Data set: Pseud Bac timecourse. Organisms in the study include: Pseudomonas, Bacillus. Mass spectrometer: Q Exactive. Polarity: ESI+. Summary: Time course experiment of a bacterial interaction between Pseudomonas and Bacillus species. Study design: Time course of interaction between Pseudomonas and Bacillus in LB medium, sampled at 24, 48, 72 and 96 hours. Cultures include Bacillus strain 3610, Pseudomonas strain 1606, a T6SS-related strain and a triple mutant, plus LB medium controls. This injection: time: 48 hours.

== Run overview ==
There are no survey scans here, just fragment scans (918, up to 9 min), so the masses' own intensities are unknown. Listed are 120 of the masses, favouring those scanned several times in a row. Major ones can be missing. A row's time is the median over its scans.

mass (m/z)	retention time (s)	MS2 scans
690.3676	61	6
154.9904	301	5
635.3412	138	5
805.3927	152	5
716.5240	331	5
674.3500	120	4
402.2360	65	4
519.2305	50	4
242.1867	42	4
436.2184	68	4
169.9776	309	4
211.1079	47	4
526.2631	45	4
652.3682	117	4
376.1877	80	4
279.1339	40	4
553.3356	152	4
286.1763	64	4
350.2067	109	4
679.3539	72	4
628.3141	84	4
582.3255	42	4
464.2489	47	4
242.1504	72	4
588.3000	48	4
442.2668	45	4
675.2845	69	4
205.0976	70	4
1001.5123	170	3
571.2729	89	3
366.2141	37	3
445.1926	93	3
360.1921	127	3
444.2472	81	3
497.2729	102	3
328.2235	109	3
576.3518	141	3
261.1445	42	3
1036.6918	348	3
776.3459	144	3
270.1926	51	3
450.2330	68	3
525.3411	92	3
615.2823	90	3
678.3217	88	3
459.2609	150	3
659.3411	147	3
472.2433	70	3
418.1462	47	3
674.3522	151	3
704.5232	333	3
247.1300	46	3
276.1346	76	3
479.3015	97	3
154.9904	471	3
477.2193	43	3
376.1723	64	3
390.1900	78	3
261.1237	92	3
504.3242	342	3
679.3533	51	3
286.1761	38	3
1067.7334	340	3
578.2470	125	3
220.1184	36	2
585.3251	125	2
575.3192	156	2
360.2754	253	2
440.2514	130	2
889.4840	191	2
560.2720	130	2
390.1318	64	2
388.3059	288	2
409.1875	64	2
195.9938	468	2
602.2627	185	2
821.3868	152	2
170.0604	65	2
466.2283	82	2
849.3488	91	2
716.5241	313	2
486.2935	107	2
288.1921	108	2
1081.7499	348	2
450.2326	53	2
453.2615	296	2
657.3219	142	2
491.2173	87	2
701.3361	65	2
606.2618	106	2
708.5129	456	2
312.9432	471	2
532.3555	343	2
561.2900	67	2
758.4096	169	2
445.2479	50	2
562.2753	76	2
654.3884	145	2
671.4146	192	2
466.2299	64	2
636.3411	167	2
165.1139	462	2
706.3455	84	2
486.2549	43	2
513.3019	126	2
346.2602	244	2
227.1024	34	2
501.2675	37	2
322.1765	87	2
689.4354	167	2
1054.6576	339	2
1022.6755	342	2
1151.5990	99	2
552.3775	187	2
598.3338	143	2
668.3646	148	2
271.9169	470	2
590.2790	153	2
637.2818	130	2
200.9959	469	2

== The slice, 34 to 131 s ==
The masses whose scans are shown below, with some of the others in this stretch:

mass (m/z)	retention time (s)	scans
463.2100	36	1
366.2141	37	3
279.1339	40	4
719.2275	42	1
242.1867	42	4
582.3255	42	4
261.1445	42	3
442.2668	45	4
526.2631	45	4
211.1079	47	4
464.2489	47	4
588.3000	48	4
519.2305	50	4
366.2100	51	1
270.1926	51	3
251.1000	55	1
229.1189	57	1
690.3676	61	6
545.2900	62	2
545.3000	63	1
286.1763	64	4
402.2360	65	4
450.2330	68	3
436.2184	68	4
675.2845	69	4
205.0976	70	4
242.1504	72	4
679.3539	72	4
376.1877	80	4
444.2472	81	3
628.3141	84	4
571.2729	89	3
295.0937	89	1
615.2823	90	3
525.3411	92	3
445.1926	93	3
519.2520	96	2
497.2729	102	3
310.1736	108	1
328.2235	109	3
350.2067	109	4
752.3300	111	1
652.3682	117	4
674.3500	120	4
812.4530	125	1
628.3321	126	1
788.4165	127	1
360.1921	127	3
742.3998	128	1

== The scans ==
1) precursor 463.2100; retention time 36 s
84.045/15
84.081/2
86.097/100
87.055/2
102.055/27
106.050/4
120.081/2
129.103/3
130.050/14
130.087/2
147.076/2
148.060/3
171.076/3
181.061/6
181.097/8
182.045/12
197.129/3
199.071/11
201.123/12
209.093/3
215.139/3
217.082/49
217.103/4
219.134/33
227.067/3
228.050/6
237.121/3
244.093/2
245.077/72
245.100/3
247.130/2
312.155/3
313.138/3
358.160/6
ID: Small ions: 130.050 C5H8NO3+, 102.055 C4H8NO2+, 86.097 C5H12N+, 84.045 C4H6NO+. Often a marker: 86.097 (leucine or isoleucine immonium); isomers are possible. No formula scored well. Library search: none.

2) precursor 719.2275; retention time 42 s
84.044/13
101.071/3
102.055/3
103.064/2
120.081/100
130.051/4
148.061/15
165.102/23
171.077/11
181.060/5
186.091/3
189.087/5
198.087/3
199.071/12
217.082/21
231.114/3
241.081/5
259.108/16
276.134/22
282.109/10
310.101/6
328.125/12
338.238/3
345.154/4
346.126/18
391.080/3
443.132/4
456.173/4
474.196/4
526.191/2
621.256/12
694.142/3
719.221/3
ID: [M+H]+ of C27H39N6O15P; a weak lead is NC(=O)CCC(NC(=O)C(N)Cc1ccccc1)C(=O)NC(COP(=O)(O)O)C(=O)NC(CCC(=O)O)C(=O)NC(CCC(=O)O)C(=O)O or something close to it. Likely class: Polypeptides.
Annotated peaks:
  719.221 C27H40N6O15P+ (precursor)
  310.101 C6H21N3O9P+
  276.134 C14H18N3O3+
  217.082 C8H13N2O5+
  171.077 C7H11N2O3+
  165.102 C9H13N2O+
  148.061 C5H10NO4+
  120.081 C8H10N+
  84.044 C4H6NO+
Chance of each structure for C27H39N6O15P [M+H]+:
  NC(=O)CCC(NC(=O)C(N)Cc1ccccc1)C(=O)NC(COP(=O)(O)O)C(=O)NC(CCC(=O)O)C(=O)NC(CCC(=O)O)C(=O)O: 0.26
  none of these: 0.74

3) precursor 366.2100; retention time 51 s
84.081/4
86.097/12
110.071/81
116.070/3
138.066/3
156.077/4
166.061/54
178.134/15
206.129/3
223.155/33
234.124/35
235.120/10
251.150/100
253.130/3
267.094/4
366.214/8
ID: Small ions: 110.071 C5H8N3+, 86.097 C5H12N+. Often a marker: 110.071 (histidine immonium); isomers are possible. No formula scored well. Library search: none.

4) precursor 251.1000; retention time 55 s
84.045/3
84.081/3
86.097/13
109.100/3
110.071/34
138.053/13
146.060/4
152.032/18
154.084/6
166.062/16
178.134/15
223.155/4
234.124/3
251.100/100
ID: Ion C10H16N2NaO4+, likely [M+Na]+ of C10H16N2O4; structure open.

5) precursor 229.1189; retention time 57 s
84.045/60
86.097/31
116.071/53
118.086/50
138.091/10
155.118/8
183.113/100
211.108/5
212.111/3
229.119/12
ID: Elutes with scan 4, and the two masses fit one molecule, C10H16N2O4, as [M+Na]+ there and [M+H]+ here. Level 3: C10H16N2O4 | [M+H]+ | Pyroglutamylvaline or isomer | CC(C)C(NC(=O)C1CCC(=O)N1)C(=O)O. Class: Organic acids and derivatives / Carboxylic acids and derivatives.
Annotated peaks:
  229.119 C10H17N2O4+ (precursor)
  211.108 C10H15N2O3+ (H2O lost)
  183.113 C9H15N2O2+ (CH2O2 lost)
  155.118 C8H15N2O+ (C2H2O3 lost)
  138.091 C8H12NO+ (C2H5NO3 lost)
  118.086 C5H12NO2+
  116.071 C5H10NO2+
  86.097 C5H12N+
  84.045 C4H6NO+

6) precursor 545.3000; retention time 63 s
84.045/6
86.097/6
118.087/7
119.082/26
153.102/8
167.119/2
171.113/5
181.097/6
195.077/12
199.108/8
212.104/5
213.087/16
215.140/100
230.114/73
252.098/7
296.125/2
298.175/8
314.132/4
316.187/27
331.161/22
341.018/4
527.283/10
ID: Small ions: 171.113 C8H15N2O2+, 153.102 C8H13N2O+, 119.082 C4H11N2O2+, 118.087 C5H12NO2+, 86.097 C5H12N+, 84.045 C4H6NO+. No formula scored well. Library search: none.

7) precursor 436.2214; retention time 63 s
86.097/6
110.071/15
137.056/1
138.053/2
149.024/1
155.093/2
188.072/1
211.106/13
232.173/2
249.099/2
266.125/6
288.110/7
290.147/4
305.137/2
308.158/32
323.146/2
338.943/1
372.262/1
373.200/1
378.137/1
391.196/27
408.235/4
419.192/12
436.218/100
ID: Small ions: 155.093 C6H11N4O+, 110.071 C5H8N3+, 86.097 C5H12N+. Often a marker: 110.071 (histidine immonium), 86.097 (leucine or isoleucine immonium); isomers are possible. No formula scored well. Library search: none.

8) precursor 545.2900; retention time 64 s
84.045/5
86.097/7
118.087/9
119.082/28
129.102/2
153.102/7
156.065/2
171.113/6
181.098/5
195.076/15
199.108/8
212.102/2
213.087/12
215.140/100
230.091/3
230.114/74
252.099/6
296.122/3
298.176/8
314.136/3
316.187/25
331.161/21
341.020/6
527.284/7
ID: Small ions: 153.102 C8H13N2O+, 119.082 C4H11N2O2+, 118.087 C5H12NO2+, 86.097 C5H12N+. No formula scored well. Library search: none.

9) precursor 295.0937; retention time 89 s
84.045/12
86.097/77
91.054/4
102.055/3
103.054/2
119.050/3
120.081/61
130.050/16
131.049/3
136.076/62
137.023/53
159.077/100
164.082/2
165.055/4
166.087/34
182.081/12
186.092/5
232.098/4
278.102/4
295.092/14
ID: Ion C13H15N2O6+, likely [M+H]+ of C13H14N2O6; structure open.
Annotated peaks:
  295.092 C13H15N2O6+ (precursor)
  186.092 C12H12NO+
  182.081 C9H12NO3+
  166.087 C9H12NO2+
  165.055 C9H9O3+
  159.077 C6H11N2O3+
  137.023 C7H5O3+
  136.076 C8H10NO+
  130.050 C5H8NO3+
  120.081 C8H10N+
  84.045 C4H6NO+

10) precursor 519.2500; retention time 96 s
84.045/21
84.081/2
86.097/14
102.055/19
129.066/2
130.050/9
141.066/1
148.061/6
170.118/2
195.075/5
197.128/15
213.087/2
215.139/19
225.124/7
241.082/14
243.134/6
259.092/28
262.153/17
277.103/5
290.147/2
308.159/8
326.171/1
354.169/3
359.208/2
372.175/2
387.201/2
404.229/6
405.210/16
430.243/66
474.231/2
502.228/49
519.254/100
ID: Small ions: 130.050 C5H8NO3+, 102.055 C4H8NO2+, 86.097 C5H12N+, 84.045 C4H6NO+. Often a marker: 86.097 (leucine or isoleucine immonium), 84.045 (glutamate or glutamine fragment); isomers are possible. No formula scored well. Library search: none.

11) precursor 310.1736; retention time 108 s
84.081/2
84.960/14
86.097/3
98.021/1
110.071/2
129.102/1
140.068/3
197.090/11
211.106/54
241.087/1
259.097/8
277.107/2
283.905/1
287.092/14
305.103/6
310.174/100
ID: Tentative composition C13H25N3NaO4+.
Annotated peaks:
  310.174 C13H25N3NaO4+ (precursor)
  211.106 C8H16N2NaO3+ (C5H9NO lost)
  197.090 C7H14N2NaO3+
  140.068 C5H11NNaO2+
  86.097 C5H12N+

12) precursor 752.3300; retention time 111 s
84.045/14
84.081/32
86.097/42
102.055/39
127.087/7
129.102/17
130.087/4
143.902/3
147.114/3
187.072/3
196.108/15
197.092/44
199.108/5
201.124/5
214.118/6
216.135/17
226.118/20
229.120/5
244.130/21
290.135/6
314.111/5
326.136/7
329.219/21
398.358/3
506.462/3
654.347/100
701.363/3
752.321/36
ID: Small ions: 129.102 C6H13N2O+, 127.087 C6H11N2O+, 102.055 C4H8NO2+, 86.097 C5H12N+, 84.081 C5H10N+, 84.045 C4H6NO+. Often a marker: 86.097 (leucine or isoleucine immonium), 84.081 (lysine or pipecolate immonium); isomers are possible. No formula scored well. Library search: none.

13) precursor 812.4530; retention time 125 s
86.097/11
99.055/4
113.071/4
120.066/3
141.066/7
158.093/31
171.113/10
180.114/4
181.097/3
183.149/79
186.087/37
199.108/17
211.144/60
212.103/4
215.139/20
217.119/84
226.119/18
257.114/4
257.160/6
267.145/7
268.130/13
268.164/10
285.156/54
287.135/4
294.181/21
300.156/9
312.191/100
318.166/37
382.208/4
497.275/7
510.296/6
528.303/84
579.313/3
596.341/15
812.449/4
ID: Ion C36H62N9O12+, likely [M+H]+ of C36H61N9O12; structure open. Likely class: Polypeptides.
Annotated peaks:
  812.449 C36H62N9O12+ (precursor)
  318.166 C13H24N3O6+
  312.191 C15H26N3O4+
  294.181 C15H24N3O3+
  268.164 C11H20N6O2+•
  226.119 C10H16N3O3+
  217.119 C9H17N2O4+
  215.139 C10H19N2O3+
  211.144 C11H19N2O2+
  199.108 C9H15N2O3+
  186.087 C7H12N3O3+
  183.149 C10H19N2O+
  180.114 C9H14N3O+
  171.113 C8H15N2O2+
  158.093 C6H12N3O2+
  141.066 C6H9N2O2+
  86.097 C5H12N+

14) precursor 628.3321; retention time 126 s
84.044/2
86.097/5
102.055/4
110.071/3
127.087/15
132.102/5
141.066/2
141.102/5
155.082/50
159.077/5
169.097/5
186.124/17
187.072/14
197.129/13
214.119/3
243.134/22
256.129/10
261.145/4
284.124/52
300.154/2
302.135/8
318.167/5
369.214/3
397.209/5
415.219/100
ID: Ion C27H46N7O10+, likely [M+H]+ of C27H45N7O10; structure open.
Annotated peaks:
  415.219 C18H31N4O7+
  302.135 C12H20N3O6+
  284.124 C12H18N3O5+
  261.145 C11H21N2O5+
  256.129 C11H18N3O4+
  243.134 C11H19N2O4+
  197.129 C10H17N2O2+
  187.072 C7H11N2O4+
  186.124 C8H16N3O2+
  169.097 C8H13N2O2+
  159.077 C6H11N2O3+
  155.082 C7H11N2O2+
  141.102 C7H13N2O+
  132.102 C6H14NO2+
  127.087 C6H11N2O+
  102.055 C4H8NO2+
  86.097 C5H12N+

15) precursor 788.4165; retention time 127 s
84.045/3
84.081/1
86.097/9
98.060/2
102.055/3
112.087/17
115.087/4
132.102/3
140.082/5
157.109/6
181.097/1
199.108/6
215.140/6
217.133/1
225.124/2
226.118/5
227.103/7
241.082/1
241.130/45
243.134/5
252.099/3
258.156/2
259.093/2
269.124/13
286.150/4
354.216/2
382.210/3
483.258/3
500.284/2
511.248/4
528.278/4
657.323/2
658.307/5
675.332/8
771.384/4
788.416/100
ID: Ion C33H58N9O13+, likely [M+H]+ of C33H57N9O13; structure open.
Annotated peaks:
  788.416 C33H58N9O13+ (precursor)
  675.332 C27H47N8O12+
  354.216 C17H24N9+
  258.156 C10H20N5O3+
  241.130 C10H17N4O3+
  227.103 C10H15N2O4+
  226.118 C10H16N3O3+
  225.124 C11H17N2O3+
  215.140 C10H19N2O3+
  199.108 C9H15N2O3+
  157.109 C6H13N4O+
  140.082 C6H10N3O+
  132.102 C6H14NO2+
  115.087 C5H11N2O+
  112.087 C5H10N3+
  102.055 C4H8NO2+
  98.060 C5H8NO+
  86.097 C5H12N+
  84.045 C4H6NO+
Chance of each structure for C33H57N9O13 [M+H]+:
  CC(C)CC(NC(=O)C(CCC(=O)O)NC(=O)C(CCC(=O)O)NC(=O)C(CC(C)C)NC(=O)C(CCC(=O)O)NC(=O)C(N)CCCN=C(N)N)C(=O)O: 0.19
  none of these: 0.81

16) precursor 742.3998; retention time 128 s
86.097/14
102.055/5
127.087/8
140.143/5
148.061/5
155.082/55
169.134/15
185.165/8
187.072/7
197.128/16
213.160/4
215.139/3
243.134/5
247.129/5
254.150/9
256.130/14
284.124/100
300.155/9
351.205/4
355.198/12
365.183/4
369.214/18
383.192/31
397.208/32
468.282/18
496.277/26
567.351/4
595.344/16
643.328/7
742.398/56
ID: [M+H]+ of C33H55N7O12; a weak lead is CCC(C)C(NC(=O)C(CCC(=O)O)NC(=O)CNC(=O)C1CCCN1C(=O)C(N)C(C)C)C(=O)NC(C(=O)NC(CCC(=O)O)C(=O)O)C(C)C or something close to it.
Annotated peaks:
  742.398 C33H56N7O12+ (precursor)
  643.328 C28H47N6O11+ (C5H9NO lost)
  284.124 C12H18N3O5+
  256.130 C11H18N3O4+
  254.150 C12H20N3O3+
  243.134 C11H19N2O4+
  213.160 C11H21N2O2+
  197.128 C10H17N2O2+
  185.165 C10H21N2O+
  169.134 C9H17N2O+
  155.082 C7H11N2O2+
  148.061 C5H10NO4+
  140.143 C9H18N+
  127.087 C6H11N2O+
  102.055 C4H8NO2+
  86.097 C5H12N+

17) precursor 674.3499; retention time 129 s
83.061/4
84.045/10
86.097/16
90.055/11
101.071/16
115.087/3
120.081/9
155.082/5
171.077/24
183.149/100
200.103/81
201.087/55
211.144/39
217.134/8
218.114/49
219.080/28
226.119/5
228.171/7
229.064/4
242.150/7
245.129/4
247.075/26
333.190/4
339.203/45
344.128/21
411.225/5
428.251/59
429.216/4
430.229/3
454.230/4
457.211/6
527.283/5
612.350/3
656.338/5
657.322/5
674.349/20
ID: [M+H]+ of C32H47N7O9; a weak lead is CC(C)C(NC(=O)C(CO)NC(=O)C(CCC(N)=O)NC(=O)C1CCCN1C(=O)C1CCCN1C(=O)C(N)Cc1ccccc1)C(=O)O or something close to it. Likely class: Polypeptides. This scan alone may not settle the call.
Annotated peaks:
  674.349 C32H48N7O9+ (precursor)
  527.283 C23H39N6O8+
  428.251 C19H34N5O6+
  344.128 C22H18NO3+
  247.075 C17H11O2+
  245.129 C14H17N2O2+
  242.150 C11H20N3O3+
  229.064 C17H9O+
  228.171 C11H22N3O2+
  226.119 C10H16N3O3+
  219.080 C16H11O+
  218.114 C8H16N3O4+
  217.134 C13H17N2O+
  211.144 C11H19N2O2+
  201.087 C8H13N2O4+
  200.103 C8H14N3O3+
  183.149 C10H19N2O+
  171.077 C7H11N2O3+
  155.082 C7H11N2O2+
  120.081 C8H10N+
  101.071 C4H9N2O+
  90.055 C3H8NO2+
  86.097 C5H12N+
  84.045 C4H6NO+
  83.061 C4H7N2+

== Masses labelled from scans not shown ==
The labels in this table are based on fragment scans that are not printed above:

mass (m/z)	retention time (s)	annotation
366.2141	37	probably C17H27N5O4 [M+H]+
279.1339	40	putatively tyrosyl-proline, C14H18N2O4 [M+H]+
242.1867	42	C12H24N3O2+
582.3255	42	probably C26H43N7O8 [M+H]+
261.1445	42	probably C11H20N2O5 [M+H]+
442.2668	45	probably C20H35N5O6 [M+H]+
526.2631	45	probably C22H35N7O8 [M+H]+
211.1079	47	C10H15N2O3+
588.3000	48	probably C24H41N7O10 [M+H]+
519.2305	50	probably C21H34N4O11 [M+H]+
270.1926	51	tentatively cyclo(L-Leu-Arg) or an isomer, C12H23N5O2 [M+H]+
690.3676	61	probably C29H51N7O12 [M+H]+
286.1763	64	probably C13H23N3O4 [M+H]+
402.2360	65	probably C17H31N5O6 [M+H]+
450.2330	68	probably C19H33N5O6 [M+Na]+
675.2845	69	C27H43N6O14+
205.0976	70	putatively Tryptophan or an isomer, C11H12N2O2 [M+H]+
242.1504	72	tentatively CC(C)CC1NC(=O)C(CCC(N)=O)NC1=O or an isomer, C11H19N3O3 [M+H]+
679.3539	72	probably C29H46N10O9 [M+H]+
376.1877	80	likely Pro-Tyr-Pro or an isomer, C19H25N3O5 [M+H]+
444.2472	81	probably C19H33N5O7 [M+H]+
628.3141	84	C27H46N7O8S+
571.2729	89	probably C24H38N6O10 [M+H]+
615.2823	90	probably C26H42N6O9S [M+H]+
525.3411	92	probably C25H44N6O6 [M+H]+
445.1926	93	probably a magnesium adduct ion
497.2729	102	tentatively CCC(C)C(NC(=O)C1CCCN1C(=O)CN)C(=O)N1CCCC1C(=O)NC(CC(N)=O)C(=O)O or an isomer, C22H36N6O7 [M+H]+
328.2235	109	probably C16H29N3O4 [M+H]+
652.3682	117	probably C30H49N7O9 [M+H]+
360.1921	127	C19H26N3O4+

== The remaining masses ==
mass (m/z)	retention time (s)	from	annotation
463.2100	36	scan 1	no label
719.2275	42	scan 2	tentatively NC(=O)CCC(NC(=O)C(N)Cc1ccccc1)C(=O)NC(COP(=O)(O)O)C(=O)NC(CCC(=O)O)C(=O)NC(CCC(=O)O)C(=O)O or an isomer, C27H39N6O15P [M+H]+
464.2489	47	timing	probably [M+Na]+ of the molecule that gives 442.2668 (C20H35N5O6)
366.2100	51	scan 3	no label
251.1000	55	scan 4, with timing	probably [M+Na]+ of the molecule that gives 229.1189 (tentatively Pyroglutamylvaline or an isomer)
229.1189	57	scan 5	tentatively Pyroglutamylvaline or an isomer, C10H16N2O4 [M+H]+
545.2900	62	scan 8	no label
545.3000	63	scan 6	no label
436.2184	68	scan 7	no label
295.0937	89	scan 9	probably C13H14N2O6 [M+H]+
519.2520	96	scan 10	no label
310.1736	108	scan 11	tentatively C13H25N3NaO4+
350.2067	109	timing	probably [M+Na]+ of the molecule that gives 328.2235 (C16H29N3O4)
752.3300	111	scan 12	no label
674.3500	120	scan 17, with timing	tentatively CC(C)C(NC(=O)C(CO)NC(=O)C(CCC(N)=O)NC(=O)C1CCCN1C(=O)C1CCCN1C(=O)C(N)Cc1ccccc1)C(=O)O or an isomer, C32H47N7O9 [M+H]+, though it may just be [M+Na]+ of the molecule that gives 652.3682 (C30H49N7O9)
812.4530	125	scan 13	probably C36H61N9O12 [M+H]+
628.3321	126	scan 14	probably C27H45N7O10 [M+H]+
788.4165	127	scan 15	probably C33H57N9O13 [M+H]+
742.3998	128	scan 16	tentatively CCC(C)C(NC(=O)C(CCC(=O)O)NC(=O)CNC(=O)C1CCCN1C(=O)C(N)C(C)C)C(=O)NC(C(=O)NC(CCC(=O)O)C(=O)O)C(C)C or an isomer, C33H55N7O12 [M+H]+

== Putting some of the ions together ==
- At 45 s, 2 masses probably come from one molecule, C20H35N5O6: 442.2668 [M+H]+ and 464.2489 [M+Na]+.
- At 57 s, 2 masses probably come from one molecule, tentatively Pyroglutamylvaline or an isomer (C10H16N2O4): 229.1189 [M+H]+ and 251.1000 [M+Na]+.
- At 109 s, 2 masses probably come from one molecule, C16H29N3O4: 328.2235 [M+H]+ and 350.2067 [M+Na]+.